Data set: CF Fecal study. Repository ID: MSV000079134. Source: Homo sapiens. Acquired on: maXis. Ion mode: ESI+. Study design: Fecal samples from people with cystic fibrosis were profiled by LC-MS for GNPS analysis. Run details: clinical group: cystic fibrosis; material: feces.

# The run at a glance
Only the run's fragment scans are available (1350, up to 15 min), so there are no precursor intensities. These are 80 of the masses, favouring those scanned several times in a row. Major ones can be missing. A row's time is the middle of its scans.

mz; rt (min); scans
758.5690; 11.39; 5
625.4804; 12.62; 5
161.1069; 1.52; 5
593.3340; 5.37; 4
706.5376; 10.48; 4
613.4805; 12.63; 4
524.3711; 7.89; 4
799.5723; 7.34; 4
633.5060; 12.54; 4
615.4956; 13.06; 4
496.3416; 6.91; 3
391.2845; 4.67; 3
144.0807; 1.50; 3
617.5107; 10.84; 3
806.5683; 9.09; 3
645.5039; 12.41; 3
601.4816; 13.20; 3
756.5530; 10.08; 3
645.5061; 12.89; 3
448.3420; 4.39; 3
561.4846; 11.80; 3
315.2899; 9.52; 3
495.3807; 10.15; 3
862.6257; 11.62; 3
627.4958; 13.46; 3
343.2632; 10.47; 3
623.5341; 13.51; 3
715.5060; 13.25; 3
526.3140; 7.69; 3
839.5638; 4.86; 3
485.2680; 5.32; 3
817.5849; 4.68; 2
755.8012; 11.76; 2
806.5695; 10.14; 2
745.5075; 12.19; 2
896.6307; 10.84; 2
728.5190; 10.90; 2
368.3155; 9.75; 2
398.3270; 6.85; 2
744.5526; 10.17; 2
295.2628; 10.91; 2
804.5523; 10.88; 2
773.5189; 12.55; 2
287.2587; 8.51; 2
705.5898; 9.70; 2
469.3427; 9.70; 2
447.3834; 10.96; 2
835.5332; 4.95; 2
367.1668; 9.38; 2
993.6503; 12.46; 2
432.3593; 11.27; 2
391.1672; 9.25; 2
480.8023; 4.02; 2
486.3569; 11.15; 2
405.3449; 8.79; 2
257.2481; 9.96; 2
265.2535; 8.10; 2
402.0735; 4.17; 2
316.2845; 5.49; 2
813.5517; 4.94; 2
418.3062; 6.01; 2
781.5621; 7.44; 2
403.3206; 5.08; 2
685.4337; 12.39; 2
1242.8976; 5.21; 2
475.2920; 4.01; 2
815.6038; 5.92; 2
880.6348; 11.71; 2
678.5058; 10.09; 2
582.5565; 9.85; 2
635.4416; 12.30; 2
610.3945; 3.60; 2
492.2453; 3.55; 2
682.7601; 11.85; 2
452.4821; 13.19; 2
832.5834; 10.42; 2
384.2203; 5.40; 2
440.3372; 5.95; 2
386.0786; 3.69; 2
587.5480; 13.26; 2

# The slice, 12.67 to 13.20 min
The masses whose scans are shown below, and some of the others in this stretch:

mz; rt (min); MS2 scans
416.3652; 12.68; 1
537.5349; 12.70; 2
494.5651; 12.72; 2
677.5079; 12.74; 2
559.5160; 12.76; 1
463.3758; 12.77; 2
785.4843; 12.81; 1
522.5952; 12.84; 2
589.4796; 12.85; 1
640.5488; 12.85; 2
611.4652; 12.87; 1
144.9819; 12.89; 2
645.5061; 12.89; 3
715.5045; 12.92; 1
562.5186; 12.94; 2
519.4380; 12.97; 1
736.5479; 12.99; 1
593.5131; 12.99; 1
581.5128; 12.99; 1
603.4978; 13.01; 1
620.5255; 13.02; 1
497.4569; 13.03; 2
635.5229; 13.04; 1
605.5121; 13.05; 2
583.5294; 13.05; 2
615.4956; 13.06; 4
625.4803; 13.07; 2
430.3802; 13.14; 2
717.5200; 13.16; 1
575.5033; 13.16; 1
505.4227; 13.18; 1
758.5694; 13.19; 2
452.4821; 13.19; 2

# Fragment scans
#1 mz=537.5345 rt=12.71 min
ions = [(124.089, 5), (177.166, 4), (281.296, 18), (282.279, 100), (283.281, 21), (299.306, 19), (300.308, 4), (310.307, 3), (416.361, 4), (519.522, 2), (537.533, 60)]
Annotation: Tentatively N-[2-(hexadecanoylamino)ethyl]hexadecanamide, CCCCCCCCCCCCCCCC(=O)NCCNC(=O)CCCCCCCCCCCCCCC or a related isomer (C34H68N2O2, [M+H]+). Estimated probability 0.68. Class: Fatty Acyls.
Fragment ions:
m/z 281.296 C18H37N2+
m/z 282.279 C18H36NO+
m/z 299.306 C18H39N2O+
m/z 537.533 C34H69N2O2+ precursor

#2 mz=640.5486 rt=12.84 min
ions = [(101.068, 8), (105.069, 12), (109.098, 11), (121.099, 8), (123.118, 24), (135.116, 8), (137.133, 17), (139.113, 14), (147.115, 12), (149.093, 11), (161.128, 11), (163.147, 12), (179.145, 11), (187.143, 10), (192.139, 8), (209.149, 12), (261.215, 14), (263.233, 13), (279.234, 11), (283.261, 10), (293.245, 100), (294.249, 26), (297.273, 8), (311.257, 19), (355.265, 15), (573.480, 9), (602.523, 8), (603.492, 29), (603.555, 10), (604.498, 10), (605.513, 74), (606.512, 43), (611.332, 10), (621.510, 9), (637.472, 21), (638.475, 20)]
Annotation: Precursor loses H2O + NH3 to 605.513. Low-mass fragments fit 135.116 C10H15+, 123.118 C9H15+, 105.069 C8H9+. Formula: undetermined. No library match.

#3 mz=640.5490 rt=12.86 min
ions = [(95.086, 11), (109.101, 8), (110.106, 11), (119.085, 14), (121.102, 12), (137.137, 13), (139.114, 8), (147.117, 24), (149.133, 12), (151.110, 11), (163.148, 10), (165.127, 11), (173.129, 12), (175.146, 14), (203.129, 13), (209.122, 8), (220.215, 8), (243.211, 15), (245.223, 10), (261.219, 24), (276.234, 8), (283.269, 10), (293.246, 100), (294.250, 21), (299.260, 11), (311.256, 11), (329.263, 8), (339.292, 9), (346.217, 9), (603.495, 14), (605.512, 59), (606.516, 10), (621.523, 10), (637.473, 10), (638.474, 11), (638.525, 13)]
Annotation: Precursor loses H2O + NH3 to 605.512. Low-mass fragments fit 165.127 C11H17O+, 163.148 C12H19+, 149.133 C11H17+, 147.117 C11H15+, 121.102 C9H13+, 119.085 C9H11+, 109.101 C8H13+, 95.086 C7H11+. Formula: undetermined. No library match.

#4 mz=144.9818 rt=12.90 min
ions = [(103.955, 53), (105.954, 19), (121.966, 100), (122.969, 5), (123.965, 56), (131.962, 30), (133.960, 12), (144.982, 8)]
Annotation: Likely inorganic or metal-containing ion. Estimated probability 0.80.

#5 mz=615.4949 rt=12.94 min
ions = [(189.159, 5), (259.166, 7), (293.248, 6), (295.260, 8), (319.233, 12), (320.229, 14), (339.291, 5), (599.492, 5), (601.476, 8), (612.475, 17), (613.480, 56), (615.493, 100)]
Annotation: Tentative composition C37H68NaO5+. This ion alone may not settle the call.

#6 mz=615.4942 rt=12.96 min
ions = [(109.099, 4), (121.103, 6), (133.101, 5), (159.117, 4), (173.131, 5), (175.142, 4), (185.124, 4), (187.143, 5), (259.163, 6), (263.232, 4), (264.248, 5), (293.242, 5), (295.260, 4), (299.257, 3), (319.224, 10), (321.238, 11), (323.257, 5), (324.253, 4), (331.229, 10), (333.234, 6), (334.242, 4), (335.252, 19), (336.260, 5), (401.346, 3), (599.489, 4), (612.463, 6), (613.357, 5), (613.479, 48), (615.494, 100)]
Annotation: Tentative composition C37H68NaO5+. This ion alone may not settle the call.

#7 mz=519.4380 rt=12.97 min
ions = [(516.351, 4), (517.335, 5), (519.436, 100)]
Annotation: Composition C31H60NaO4+; not identified further. This ion alone may not settle the call.

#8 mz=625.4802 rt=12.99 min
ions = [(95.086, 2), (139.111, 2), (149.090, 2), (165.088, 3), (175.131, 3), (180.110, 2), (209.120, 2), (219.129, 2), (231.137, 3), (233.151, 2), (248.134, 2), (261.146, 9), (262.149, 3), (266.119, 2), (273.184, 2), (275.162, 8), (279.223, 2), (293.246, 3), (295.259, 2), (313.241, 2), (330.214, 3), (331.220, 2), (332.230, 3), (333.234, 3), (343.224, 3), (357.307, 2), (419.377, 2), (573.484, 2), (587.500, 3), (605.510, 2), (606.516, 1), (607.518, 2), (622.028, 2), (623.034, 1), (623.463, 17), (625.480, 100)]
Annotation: Tentative composition C38H66NaO5+. This ion alone may not settle the call.

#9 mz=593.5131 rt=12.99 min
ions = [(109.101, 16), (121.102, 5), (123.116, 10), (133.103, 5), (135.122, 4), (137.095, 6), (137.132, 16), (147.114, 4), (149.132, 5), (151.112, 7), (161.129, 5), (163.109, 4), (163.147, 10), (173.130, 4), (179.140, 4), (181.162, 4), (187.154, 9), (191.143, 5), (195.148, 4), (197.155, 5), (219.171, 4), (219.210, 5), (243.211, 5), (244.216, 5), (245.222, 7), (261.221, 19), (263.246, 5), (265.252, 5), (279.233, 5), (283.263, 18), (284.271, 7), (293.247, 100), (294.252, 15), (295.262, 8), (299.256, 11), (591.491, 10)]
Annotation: Tentative composition C37H69O5+. Estimated probability 0.79.
Fragment ions:
m/z 109.101 C8H13+
m/z 121.102 C9H13+
m/z 123.116 C9H15+
m/z 137.095 C9H13O+
m/z 137.132 C10H17+
m/z 149.132 C11H17+
m/z 151.112 C10H15O+
m/z 191.143 C13H19O+
m/z 219.210 C16H27+
m/z 243.211 C18H27+
m/z 261.221 C18H29O+
m/z 265.252 C18H33O+
m/z 283.263 C18H35O2+
m/z 293.247 C19H33O2+
m/z 295.262 C19H35O2+
m/z 299.256 C18H35O3+

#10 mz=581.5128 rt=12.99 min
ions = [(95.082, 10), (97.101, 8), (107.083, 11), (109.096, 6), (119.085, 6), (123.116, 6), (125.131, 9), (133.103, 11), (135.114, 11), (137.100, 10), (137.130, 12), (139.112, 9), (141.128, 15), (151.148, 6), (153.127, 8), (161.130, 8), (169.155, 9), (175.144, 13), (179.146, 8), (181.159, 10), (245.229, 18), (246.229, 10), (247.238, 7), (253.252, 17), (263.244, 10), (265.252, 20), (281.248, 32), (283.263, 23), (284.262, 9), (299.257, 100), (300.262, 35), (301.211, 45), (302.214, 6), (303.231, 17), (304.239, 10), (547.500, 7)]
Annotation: Likely formula C36H68O5 ([M+H]+, ion C36H69O5+). Estimated probability 0.76.
Fragment ions:
m/z 97.101 C7H13+
m/z 119.085 C9H11+
m/z 123.116 C9H15+
m/z 139.112 C9H15O+
m/z 141.128 C9H17O+
m/z 151.148 C11H19+
m/z 153.127 C10H17O+
m/z 181.159 C12H21O+
m/z 253.252 C17H33O+
m/z 265.252 C18H33O+
m/z 281.248 C18H33O2+
m/z 283.263 C18H35O2+
m/z 299.257 C18H35O3+
m/z 303.231 C20H31O2+

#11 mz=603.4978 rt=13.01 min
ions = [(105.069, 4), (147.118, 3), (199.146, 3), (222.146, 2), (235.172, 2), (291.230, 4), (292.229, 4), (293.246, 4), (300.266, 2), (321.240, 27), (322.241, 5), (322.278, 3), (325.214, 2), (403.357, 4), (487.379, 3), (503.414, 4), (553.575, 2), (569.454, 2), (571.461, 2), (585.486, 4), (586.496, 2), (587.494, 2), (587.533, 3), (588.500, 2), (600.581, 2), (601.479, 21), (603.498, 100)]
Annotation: Tentative composition C38H67O5+. This ion alone may not settle the call.

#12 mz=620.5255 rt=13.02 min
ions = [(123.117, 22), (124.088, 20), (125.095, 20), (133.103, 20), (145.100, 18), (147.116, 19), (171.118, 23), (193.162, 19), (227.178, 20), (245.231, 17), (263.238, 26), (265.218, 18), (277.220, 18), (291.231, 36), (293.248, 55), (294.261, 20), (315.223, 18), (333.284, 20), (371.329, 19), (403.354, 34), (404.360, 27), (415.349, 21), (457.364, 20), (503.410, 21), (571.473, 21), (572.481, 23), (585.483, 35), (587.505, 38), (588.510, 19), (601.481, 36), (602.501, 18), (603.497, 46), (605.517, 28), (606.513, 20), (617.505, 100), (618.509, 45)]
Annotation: Tentative composition C38H70NO5+.

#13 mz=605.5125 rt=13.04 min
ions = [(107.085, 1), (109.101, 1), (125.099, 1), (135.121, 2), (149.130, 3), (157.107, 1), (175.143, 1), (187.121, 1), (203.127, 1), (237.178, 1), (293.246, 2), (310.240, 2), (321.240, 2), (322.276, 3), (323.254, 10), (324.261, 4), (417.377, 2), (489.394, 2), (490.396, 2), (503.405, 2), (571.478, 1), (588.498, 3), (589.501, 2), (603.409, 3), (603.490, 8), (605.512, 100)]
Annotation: Composition C36H70NaO5+; not identified further. This ion alone may not settle the call.

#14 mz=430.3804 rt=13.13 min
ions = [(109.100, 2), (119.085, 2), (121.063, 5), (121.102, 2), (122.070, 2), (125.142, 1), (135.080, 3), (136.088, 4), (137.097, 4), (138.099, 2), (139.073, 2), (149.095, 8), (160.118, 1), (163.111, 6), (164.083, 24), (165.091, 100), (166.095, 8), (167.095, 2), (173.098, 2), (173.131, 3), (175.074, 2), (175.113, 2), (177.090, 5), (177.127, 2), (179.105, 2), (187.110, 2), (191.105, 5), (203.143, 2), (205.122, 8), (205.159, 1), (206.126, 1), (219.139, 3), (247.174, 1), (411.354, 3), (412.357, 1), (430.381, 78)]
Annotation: Ranked ion formulas (unconfirmed): C25H53NO2P+, score 0.12. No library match.

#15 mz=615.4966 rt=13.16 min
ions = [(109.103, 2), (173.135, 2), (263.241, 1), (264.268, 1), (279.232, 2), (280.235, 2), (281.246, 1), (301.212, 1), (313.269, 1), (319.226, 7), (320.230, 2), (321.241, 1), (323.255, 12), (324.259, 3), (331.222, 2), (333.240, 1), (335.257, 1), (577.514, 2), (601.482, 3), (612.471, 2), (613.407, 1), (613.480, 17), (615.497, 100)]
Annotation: Tentative composition C37H68NaO5+.

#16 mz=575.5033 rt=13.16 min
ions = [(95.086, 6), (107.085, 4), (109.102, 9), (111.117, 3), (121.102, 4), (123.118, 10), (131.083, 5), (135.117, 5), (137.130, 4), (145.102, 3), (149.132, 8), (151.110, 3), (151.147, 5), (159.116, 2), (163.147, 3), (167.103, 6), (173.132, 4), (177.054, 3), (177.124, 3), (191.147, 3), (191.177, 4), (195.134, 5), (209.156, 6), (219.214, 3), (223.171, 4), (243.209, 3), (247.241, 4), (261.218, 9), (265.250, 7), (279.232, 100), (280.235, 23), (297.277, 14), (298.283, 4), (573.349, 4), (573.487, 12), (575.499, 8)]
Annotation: Tentative composition C37H67O4+. Estimated probability 0.80.
Fragment ions:
m/z 95.086 C7H11+
m/z 109.102 C8H13+
m/z 135.117 C10H15+
m/z 149.132 C11H17+
m/z 247.241 C18H31+
m/z 279.232 C18H31O2+
m/z 297.277 C19H37O2+
m/z 575.499 C37H67O4+ precursor

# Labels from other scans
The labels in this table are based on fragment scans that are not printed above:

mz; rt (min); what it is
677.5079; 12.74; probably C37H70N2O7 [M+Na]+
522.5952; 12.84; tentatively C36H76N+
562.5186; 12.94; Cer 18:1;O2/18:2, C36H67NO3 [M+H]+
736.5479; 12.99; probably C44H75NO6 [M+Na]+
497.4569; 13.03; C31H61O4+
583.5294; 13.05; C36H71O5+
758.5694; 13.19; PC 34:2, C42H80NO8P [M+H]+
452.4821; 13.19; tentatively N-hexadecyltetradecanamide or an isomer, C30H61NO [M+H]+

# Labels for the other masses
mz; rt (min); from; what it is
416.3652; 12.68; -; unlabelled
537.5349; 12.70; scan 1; tentatively N-[2-(hexadecanoylamino)ethyl]hexadecanamide or an isomer, C34H68N2O2 [M+H]+, usually a lab contaminant
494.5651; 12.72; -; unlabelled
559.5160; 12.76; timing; probably [M+Na]+ of the molecule that gives 537.5349 (tentatively N-[2-(hexadecanoylamino)ethyl]hexadecanamide or an isomer), usually a lab contaminant
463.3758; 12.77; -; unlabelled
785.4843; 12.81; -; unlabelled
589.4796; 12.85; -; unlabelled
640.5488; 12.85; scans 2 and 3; unlabelled
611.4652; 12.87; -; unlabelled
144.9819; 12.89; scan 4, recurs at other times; probably an inorganic or metal-containing ion (perhaps background, or a peak's tail)
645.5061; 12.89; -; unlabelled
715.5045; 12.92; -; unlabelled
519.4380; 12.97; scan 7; probably C31H60NaO4+
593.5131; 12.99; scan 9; tentatively C37H69O5+
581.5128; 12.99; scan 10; probably C36H68O5 [M+H]+
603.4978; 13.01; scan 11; tentatively C38H67O5+
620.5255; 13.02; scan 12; tentatively C38H70NO5+
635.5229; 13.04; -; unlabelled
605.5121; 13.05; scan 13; probably C36H70NaO5+
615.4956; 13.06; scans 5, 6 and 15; tentatively C37H68NaO5+
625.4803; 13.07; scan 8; tentatively C38H66NaO5+
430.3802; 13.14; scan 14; unlabelled
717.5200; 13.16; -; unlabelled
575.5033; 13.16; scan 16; tentatively C37H67O4+
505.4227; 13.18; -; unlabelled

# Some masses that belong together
- At 12.70 min, 2 masses probably come from one molecule, tentatively N-[2-(hexadecanoylamino)ethyl]hexadecanamide or an isomer (C34H68N2O2), usually a lab contaminant: 537.5349 [M+H]+ and 559.5160 [M+Na]+.